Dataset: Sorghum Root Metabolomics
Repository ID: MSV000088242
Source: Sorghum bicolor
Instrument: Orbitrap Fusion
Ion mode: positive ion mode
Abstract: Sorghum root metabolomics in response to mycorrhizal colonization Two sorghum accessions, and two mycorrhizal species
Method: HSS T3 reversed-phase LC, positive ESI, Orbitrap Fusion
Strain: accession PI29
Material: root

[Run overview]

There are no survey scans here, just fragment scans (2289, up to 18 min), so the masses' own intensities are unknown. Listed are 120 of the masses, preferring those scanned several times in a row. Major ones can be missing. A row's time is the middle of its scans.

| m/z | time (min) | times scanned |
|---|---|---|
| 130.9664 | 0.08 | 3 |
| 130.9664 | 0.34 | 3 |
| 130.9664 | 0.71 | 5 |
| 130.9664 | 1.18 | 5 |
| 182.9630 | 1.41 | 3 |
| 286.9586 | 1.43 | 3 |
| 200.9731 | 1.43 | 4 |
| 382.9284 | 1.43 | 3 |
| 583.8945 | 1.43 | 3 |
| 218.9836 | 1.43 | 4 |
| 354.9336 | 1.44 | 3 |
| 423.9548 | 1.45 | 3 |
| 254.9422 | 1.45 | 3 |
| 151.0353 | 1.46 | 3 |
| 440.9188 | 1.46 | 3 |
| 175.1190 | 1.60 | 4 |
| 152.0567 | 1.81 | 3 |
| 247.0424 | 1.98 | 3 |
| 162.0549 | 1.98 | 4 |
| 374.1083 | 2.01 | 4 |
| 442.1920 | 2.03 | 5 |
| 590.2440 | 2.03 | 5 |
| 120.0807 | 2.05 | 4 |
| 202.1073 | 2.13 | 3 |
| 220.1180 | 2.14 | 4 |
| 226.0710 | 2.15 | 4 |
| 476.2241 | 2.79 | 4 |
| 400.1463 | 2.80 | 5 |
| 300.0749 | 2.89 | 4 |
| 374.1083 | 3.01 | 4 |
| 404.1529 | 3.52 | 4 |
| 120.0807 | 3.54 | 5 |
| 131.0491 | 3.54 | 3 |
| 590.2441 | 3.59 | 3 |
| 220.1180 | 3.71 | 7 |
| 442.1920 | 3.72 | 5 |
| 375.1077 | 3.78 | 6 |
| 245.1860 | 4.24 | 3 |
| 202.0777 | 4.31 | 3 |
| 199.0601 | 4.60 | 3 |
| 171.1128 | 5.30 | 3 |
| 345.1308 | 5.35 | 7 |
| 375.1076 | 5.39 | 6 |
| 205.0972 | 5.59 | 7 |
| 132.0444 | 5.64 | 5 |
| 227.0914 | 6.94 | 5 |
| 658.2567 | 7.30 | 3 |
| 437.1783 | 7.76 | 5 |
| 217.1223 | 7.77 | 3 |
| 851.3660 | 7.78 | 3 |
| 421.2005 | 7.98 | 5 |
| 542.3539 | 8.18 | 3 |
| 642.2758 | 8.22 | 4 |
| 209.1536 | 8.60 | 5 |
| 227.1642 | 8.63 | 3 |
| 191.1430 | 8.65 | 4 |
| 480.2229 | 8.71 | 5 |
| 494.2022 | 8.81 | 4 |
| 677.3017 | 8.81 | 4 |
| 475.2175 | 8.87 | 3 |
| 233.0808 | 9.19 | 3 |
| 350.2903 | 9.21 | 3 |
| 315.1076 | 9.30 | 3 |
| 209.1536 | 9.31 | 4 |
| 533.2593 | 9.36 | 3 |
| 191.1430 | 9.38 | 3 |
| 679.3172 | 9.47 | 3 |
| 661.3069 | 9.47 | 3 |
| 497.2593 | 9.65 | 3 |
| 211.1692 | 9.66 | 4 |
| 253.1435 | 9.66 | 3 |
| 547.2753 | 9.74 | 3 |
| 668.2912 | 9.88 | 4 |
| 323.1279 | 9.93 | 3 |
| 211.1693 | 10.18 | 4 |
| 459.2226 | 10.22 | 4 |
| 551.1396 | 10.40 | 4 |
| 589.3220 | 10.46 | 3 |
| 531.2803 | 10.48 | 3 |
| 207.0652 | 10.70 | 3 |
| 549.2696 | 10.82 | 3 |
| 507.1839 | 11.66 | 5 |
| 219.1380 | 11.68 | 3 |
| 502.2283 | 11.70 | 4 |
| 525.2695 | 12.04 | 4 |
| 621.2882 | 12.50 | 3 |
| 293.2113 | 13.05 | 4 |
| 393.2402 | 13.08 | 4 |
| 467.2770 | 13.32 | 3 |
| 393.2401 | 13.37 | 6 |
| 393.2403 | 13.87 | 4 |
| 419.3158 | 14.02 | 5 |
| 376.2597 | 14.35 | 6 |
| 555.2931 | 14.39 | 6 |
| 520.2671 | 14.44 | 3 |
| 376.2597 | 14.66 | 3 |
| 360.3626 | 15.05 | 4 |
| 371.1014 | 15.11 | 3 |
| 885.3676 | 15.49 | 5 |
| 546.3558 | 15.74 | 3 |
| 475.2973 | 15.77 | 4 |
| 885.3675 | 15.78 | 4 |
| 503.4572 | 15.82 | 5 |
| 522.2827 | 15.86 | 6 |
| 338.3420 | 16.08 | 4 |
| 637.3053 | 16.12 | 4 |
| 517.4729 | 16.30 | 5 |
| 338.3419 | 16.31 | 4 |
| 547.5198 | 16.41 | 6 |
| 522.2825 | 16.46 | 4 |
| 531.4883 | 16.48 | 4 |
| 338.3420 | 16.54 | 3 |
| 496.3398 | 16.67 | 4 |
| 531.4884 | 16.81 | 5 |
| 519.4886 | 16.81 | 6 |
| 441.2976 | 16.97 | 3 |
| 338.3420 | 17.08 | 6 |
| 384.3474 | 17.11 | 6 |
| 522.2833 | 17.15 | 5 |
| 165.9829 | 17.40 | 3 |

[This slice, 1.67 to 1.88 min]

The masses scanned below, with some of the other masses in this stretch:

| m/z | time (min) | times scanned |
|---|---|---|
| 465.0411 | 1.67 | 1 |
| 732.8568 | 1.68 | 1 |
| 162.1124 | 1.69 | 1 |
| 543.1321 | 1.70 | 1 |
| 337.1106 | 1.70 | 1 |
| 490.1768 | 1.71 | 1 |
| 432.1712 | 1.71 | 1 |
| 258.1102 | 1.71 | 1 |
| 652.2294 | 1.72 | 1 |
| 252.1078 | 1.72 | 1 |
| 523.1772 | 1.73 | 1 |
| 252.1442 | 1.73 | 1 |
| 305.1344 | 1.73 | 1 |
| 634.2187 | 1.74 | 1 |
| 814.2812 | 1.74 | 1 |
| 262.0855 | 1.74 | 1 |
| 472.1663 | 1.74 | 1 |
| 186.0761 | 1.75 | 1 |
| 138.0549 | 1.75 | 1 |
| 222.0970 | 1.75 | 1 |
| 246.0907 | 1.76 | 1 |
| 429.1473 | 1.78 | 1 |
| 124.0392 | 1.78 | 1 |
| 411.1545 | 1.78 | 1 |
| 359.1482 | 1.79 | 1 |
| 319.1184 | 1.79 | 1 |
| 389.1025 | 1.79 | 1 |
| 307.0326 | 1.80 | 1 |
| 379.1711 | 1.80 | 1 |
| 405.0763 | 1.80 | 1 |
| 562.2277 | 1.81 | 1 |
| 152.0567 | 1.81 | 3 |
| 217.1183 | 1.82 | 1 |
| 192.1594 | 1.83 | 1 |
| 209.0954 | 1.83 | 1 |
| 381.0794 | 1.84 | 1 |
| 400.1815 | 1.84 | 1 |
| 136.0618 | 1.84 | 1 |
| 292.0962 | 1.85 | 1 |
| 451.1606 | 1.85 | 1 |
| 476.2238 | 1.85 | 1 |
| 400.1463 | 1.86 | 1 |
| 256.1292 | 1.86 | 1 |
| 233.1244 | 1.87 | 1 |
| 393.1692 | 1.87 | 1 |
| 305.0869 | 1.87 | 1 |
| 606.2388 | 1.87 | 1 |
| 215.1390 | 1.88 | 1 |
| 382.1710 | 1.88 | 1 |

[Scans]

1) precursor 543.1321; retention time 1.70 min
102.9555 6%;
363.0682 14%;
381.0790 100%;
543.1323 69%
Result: Ion formula C21H28NaO15+; adduct and structure open.
Peaks:
543.1323 = precursor
381.0790 = C15H18NaO10+
363.0682 = C15H16NaO9+

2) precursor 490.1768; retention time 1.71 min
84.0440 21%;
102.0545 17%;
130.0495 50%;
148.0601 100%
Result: Probably not a sample metabolite as such: magnesium adduct ion, MgC17H30N4O11+.

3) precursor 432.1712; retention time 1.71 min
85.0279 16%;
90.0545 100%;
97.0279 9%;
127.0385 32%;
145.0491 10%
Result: Best ion formula, uncertain: C15H30NO13+. This ion alone may not settle the call.
Peaks:
145.0491 = C6H9O4+
127.0385 = C6H7O3+
97.0279 = C5H5O2+
90.0545 = C3H8NO2+
85.0279 = C4H5O2+

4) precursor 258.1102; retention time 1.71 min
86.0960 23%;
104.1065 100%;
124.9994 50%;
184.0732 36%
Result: [M]+ of Glycero-3-phosphocholine (C8H21NO6P); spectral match. C[N+](C)(C)CCOP(=O)(O)OCC(O)CO Isomers are not excluded. Class: Lipids and lipid-like molecules / Glycerophospholipids.
Peaks:
184.0732 = C5H15NO4P+ (C3H6O2 lost)
124.9994 = C2H6O4P+
104.1065 = C5H14NO+
86.0960 = C5H12N+

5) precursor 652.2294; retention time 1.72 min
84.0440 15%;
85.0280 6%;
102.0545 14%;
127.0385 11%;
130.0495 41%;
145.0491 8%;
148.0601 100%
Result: Best ion formula, uncertain: C23H42NO20+. This ion alone may not settle the call.
Peaks:
148.0601 = C5H10NO4+
145.0491 = C6H9O4+
130.0495 = C5H8NO3+
127.0385 = C6H7O3+
102.0545 = C4H8NO2+
85.0280 = C4H5O2+
84.0440 = C4H6NO+

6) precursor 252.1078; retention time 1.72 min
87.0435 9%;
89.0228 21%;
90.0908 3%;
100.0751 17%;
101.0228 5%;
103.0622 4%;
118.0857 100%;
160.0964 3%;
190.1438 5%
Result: Ion formula C9H18NO7+; adduct and structure open.
Peaks:
118.0857 = C5H12NO2+
101.0228 = C4H5O3+
100.0751 = C5H10NO+
89.0228 = C3H5O3+
87.0435 = C4H7O2+

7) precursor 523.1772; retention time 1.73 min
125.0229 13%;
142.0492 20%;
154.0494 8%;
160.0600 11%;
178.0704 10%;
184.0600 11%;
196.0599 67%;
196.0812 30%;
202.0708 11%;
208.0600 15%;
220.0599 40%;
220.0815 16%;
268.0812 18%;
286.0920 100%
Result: Best ion formula, uncertain: C20H31N2O14+.
Peaks:
286.0920 = C12H16NO7+
268.0812 = C12H14NO6+
220.0815 = C8H14NO6+
220.0599 = C11H10NO4+
208.0600 = C10H10NO4+
202.0708 = C8H12NO5+
196.0812 = C6H14NO6+
196.0599 = C9H10NO4+
184.0600 = C8H10NO4+
178.0704 = C6H12NO5+
160.0600 = C6H10NO4+
154.0494 = C7H8NO3+
142.0492 = C6H8NO3+
125.0229 = C6H5O3+

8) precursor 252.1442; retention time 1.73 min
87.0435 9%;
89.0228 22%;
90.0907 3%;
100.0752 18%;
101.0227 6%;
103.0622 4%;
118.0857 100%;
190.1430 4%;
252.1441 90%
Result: Best ion formula, uncertain: C10H22NO6+.
Peaks:
252.1441 = precursor
190.1430 = C9H20NO3+ (CH2O3 lost)
118.0857 = C5H12NO2+
101.0227 = C4H5O3+
100.0752 = C5H10NO+
89.0228 = C3H5O3+
87.0435 = C4H7O2+

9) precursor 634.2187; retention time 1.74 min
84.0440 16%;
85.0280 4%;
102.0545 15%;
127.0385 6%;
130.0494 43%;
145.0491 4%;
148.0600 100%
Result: Best ion formula, uncertain: C23H40NO19+. Class: Carboxylic acids and derivatives.
Peaks:
148.0600 = C5H10NO4+
145.0491 = C6H9O4+
130.0494 = C5H8NO3+
127.0385 = C6H7O3+
102.0545 = C4H8NO2+
84.0440 = C4H6NO+

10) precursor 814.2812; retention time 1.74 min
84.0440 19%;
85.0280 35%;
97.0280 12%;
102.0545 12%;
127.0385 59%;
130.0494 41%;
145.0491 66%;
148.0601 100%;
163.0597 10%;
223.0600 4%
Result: By mass alone: 163.0597 C6H11O5+, 148.0601 C5H10NO4+, 145.0491 C6H9O4+, 130.0494 C5H8NO3+, 127.0385 C6H7O3+, 102.0545 C4H8NO2+, 97.0280 C5H5O2+, 85.0280 C4H5O2+, 84.0440 C4H6NO+. Commonly read as 84.0440 (glutamate or glutamine fragment), though other structures fit. Formula: undetermined. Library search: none.

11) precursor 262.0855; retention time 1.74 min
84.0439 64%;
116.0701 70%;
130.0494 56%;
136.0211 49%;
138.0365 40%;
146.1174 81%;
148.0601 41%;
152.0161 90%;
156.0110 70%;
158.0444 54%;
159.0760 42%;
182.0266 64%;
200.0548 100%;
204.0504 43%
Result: By mass alone: 159.0760 C6H11N2O3+, 158.0444 C6H8NO4+, 148.0601 C5H10NO4+, 146.1174 C7H16NO2+, 130.0494 C5H8NO3+, 116.0701 C5H10NO2+, 84.0439 C4H6NO+. Commonly read as 84.0439 (glutamate or glutamine fragment), though other structures fit. Formula: undetermined. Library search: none.

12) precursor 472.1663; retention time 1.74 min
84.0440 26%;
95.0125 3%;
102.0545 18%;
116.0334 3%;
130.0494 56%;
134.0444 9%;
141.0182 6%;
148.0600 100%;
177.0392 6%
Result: Best ion formula, uncertain: C17H30NO14+. Class: Carboxylic acids and derivatives.
Peaks:
177.0392 = C6H9O6+
148.0600 = C5H10NO4+
141.0182 = C6H5O4+
134.0444 = C4H8NO4+
130.0494 = C5H8NO3+
102.0545 = C4H8NO2+
84.0440 = C4H6NO+

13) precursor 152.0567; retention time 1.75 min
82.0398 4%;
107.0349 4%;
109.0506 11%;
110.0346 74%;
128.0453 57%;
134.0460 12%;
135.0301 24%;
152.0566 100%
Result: Putatively guanine (C5H5N5O, [M+H]+): Nc1nc(=O)c2[nH]cnc2[nH]1. Class: Imidazopyrimidines.
Peaks:
152.0566 = precursor
135.0301 = C5H3N4O+ (NH3 lost)
134.0460 = C5H4N5+ (H2O lost)
110.0346 = C4H4N3O+ (CH2N2 lost)
109.0506 = C4H5N4+ (HNCO lost)

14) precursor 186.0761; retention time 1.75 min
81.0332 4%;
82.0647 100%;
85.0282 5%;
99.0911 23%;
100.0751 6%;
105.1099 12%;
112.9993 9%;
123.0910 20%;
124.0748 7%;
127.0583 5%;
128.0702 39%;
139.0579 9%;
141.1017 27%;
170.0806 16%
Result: Ion formula C8H12NO4+; adduct and structure open.
Peaks:
128.0702 = C6H10NO2+ (C2H2O2 lost)
124.0748 = C7H10NO+ (CH2O3 lost)
100.0751 = C5H10NO+ (C3H2O3 lost)
85.0282 = C4H5O2+
82.0647 = C5H8N+

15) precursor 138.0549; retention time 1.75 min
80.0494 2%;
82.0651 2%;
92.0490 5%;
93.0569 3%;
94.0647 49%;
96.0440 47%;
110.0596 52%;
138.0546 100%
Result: Ion formula C7H8NO2+; adduct and structure open. Class: Pyridines and derivatives.
Peaks:
138.0546 = precursor
110.0596 = C6H8NO+ (CO lost)
96.0440 = C5H6NO+ (C2H2O lost)
94.0647 = C6H8N+ (CO2 lost)
92.0490 = C6H6N+ (CH2O2 lost)
82.0651 = C5H8N+ (C2O2 lost)

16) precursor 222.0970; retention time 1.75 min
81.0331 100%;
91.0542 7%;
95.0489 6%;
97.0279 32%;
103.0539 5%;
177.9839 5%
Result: Ion formula C8H16NO6+; adduct and structure open.
Peaks:
97.0279 = C5H5O2+
95.0489 = C6H7O+
91.0542 = C7H7+
81.0331 = C5H5O+

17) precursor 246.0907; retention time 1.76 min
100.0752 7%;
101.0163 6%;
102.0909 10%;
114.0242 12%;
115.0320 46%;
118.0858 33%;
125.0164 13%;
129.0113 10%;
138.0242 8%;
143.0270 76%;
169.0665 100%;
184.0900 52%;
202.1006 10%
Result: C9H16N3O3S+; most likely C9H15N3O3S as [M+H]+. No structure assigned. Class: Carboxylic acids and derivatives.
Peaks:
202.1006 = C8H16N3OS+ (CO2 lost)
184.0900 = C8H14N3S+ (CH2O3 lost)
169.0665 = C7H11N3S+•
143.0270 = C5H7N2OS+
129.0113 = C4H5N2OS+
125.0164 = C5H5N2S+
118.0858 = C5H12NO2+
115.0320 = C4H7N2S+
102.0909 = C5H12NO+
101.0163 = C3H5N2S+
100.0752 = C5H10NO+
Ranked candidates for C9H15N3O3S [M+H]+:
53% C[N+](C)(C)C(C(=O)[O-])C(O)c1c[nH]c(=S)[nH]1
47% none of these

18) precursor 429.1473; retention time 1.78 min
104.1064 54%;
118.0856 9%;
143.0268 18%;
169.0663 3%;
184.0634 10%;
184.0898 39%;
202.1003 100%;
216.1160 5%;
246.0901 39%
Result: By mass alone: 118.0856 C5H12NO2+, 104.1064 C5H14NO+. Commonly read as 104.1064 (choline), though other structures fit. Formula: undetermined. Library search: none.

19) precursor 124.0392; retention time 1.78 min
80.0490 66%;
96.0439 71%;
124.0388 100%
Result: Likely nicotinic acid, O=C(O)c1cccnc1 or a close isomer (C6H5NO2, [M+H]+). Class: Pyridines and derivatives.
Peaks:
124.0388 = precursor
96.0439 = C5H6NO+ (CO lost)
80.0490 = C5H6N+ (CO2 lost)
Ranked candidates for C6H5NO2 [M+H]+:
44% nicotinic acid, O=C(O)c1cccnc1
7% Isonicotinic acid, O=C(O)c1ccncc1
3% 1,4-dihydrofuro[3,4-b]pyrrol-6-one, O=C1OCc2cc[nH]c21
46% none of these

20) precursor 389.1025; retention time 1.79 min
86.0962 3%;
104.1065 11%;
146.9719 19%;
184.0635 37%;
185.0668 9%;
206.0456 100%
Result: Best ion formula, uncertain: C10H26N2NaO8S2+.
Peaks:
206.0456 = C5H13NNaO4S+
184.0635 = C5H14NO4S+
104.1065 = C5H14NO+

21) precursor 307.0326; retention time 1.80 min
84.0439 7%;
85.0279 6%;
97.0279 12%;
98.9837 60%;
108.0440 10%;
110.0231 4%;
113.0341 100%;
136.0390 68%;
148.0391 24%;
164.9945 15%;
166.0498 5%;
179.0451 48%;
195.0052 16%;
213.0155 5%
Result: C9H12N2O8P+; most likely C9H11N2O8P as [M+H]+. No structure assigned.
Peaks:
213.0155 = C5H10O7P+ (C4H2N2O lost)
195.0052 = C5H8O6P+
179.0451 = C8H7N2O3+
166.0498 = C8H8NO3+
164.9945 = C4H6O5P+
148.0391 = C8H6NO2+
136.0390 = C7H6NO2+
113.0341 = C4H5N2O2+
108.0440 = C6H6NO+
98.9837 = H4O4P+
97.0279 = C5H5O2+
85.0279 = C4H5O2+
84.0439 = C4H6NO+
Ranked candidates for C9H11N2O8P [M+H]+:
11% O=C1CC2OCC3OC(C4OP(=O)(O)OC34)N2C(=O)N1
4% O=c1ccn2c(n1)OC1C(OP(=O)(O)O)C(CO)OC12 (in silico)
85% none of these

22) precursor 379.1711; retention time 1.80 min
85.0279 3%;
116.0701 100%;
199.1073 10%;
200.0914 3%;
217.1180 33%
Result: C15H27N2O9+; most likely C15H26N2O9 as [M+H]+. No structure assigned.
Peaks:
217.1180 = C9H17N2O4+
199.1073 = C9H15N2O3+
116.0701 = C5H10NO2+

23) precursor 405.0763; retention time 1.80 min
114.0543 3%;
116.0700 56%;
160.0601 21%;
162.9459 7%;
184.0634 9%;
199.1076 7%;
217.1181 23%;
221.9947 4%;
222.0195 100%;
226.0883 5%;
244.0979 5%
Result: By mass alone: 160.0601 C6H10NO4+, 116.0700 C5H10NO2+. Formula: undetermined. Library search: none.

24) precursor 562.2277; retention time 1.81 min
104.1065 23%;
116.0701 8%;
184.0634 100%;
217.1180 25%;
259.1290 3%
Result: By mass alone: 116.0701 C5H10NO2+, 104.1065 C5H14NO+. Commonly read as 104.1065 (choline), though other structures fit. Formula: undetermined. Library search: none.

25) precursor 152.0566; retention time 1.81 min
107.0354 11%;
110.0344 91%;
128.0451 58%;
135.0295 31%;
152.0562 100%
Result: Ion formula C5H6N5O+; adduct and structure open. Class: Imidazopyrimidines.
Peaks:
152.0562 = precursor
135.0295 = C5H3N4O+ (NH3 lost)
110.0344 = C4H4N3O+ (CH2N2 lost)
107.0354 = C4H3N4+ (CH3NO lost)

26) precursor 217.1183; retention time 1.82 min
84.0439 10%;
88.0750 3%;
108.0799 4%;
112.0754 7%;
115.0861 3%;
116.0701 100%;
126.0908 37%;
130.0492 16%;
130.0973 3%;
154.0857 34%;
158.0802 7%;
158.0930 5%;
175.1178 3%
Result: Ion formula C9H17N2O4+; adduct and structure open. Class: Carboxylic acids and derivatives.
Peaks:
158.0802 = C7H12NO3+ (C2H5NO lost)
154.0857 = C8H12NO2+ (CH5NO2 lost)
130.0492 = C5H8NO3+ (C4H9NO lost)
126.0908 = C7H12NO+ (C2H5NO3 lost)
116.0701 = C5H10NO2+
112.0754 = C6H10NO+
84.0439 = C4H6NO+

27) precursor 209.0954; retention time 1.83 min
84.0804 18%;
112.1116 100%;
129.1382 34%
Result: Best ion formula, uncertain: C7H17N2O3S+.
Peaks:
129.1382 = C7H17N2+ (SO3 lost)
112.1116 = C7H14N+ (H3NO3S lost)
84.0804 = C5H10N+

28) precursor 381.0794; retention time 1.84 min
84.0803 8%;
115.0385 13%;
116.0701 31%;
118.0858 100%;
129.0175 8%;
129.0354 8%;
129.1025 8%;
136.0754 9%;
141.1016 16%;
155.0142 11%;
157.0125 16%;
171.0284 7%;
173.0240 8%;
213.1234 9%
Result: Likely inorganic or metal-containing ion. This scan alone may not settle the call.

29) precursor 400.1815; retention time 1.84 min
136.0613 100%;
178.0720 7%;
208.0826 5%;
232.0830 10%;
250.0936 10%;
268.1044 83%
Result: Ion formula C15H30NO11+; adduct and structure open. This ion alone may not settle the call.

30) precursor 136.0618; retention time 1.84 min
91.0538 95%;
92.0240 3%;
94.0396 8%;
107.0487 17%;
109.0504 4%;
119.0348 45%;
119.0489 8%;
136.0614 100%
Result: Ion formula C5H6N5+; adduct and structure open.

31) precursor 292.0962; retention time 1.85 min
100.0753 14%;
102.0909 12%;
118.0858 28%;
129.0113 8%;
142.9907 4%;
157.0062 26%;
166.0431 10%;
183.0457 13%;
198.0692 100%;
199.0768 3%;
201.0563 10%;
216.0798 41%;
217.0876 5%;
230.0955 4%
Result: Best ion formula, uncertain: C10H18N3O5S+.
Peaks:
230.0955 = C9H16N3O2S+ (CH2O3 lost)
216.0798 = C8H14N3O2S+ (C2H4O3 lost)
198.0692 = C8H12N3OS+ (C2H6O4 lost)
183.0457 = C7H9N3OS+•
166.0431 = C7H8N3S+
157.0062 = C5H5N2O2S+
142.9907 = C4H3N2O2S+
129.0113 = C4H5N2OS+
118.0858 = C5H12NO2+
102.0909 = C5H12NO+
100.0753 = C5H10NO+
Ranked candidates for C10H17N3O5S [M+H]+:
12% COS(=O)c1ncc(C(O)C(C(=O)[O-])[N+](C)(C)C)[nH]1 (in silico)
88% none of these

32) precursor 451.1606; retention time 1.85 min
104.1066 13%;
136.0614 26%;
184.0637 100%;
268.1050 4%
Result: By mass alone: 136.0614 C5H6N5+, 104.1066 C5H14NO+. Commonly read as 136.0614 (protonated adenine), though other structures fit. Formula: undetermined. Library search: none.

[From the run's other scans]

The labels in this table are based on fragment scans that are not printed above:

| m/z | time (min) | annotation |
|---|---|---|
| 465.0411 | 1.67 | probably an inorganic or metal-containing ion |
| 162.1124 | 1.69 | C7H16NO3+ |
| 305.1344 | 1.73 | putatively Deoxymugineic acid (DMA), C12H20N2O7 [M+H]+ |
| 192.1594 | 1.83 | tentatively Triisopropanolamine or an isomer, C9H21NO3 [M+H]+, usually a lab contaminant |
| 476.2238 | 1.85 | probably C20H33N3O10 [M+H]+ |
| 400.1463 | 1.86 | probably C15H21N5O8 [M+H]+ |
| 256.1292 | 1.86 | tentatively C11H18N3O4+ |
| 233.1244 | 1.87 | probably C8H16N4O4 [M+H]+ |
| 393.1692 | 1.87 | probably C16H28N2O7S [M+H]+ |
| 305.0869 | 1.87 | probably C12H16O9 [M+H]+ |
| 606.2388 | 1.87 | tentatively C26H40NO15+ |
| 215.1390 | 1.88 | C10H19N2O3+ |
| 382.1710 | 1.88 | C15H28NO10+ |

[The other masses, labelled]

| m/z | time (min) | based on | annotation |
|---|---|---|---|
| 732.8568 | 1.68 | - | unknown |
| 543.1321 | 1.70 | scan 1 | C21H28NaO15+ |
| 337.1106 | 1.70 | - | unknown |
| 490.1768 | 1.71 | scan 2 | probably a magnesium adduct ion |
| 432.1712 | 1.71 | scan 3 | tentatively C15H30NO13+ |
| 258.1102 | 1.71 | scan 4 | putatively Glycero-3-phosphocholine, C8H21NO6P [M]+ |
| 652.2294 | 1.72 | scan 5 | tentatively C23H42NO20+ |
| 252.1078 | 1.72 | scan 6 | C9H18NO7+ |
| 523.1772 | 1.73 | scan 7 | tentatively C20H31N2O14+ |
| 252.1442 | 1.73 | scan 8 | tentatively C10H22NO6+ |
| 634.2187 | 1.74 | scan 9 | tentatively C23H40NO19+ |
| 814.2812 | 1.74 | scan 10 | unknown |
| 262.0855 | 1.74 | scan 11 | unknown |
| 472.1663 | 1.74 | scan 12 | tentatively C17H30NO14+ |
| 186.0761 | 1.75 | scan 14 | C8H12NO4+ |
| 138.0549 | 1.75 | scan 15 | C7H8NO2+ |
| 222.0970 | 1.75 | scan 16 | C8H16NO6+ |
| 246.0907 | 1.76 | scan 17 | probably C9H15N3O3S [M+H]+ |
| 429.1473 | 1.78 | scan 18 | unknown |
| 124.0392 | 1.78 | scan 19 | likely nicotinic acid or an isomer, C6H5NO2 [M+H]+ |
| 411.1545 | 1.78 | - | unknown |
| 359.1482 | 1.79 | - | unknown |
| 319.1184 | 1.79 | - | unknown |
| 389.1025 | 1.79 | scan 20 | tentatively C10H26N2NaO8S2+ |
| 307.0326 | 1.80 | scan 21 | probably C9H11N2O8P [M+H]+ |
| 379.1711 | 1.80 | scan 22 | probably C15H26N2O9 [M+H]+ |
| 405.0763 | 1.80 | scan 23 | unknown |
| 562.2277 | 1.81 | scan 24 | unknown |
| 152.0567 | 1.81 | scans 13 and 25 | putatively guanine, C5H5N5O [M+H]+ |
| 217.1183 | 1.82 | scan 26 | C9H17N2O4+ |
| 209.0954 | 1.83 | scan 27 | tentatively C7H17N2O3S+ |
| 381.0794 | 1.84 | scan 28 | probably an inorganic or metal-containing ion |
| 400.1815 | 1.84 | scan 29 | probably C15H30NO11+ |
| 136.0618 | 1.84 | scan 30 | probably C5H6N5+ |
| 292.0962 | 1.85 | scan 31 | tentatively C10H18N3O5S+ |
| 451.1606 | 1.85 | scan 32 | unknown |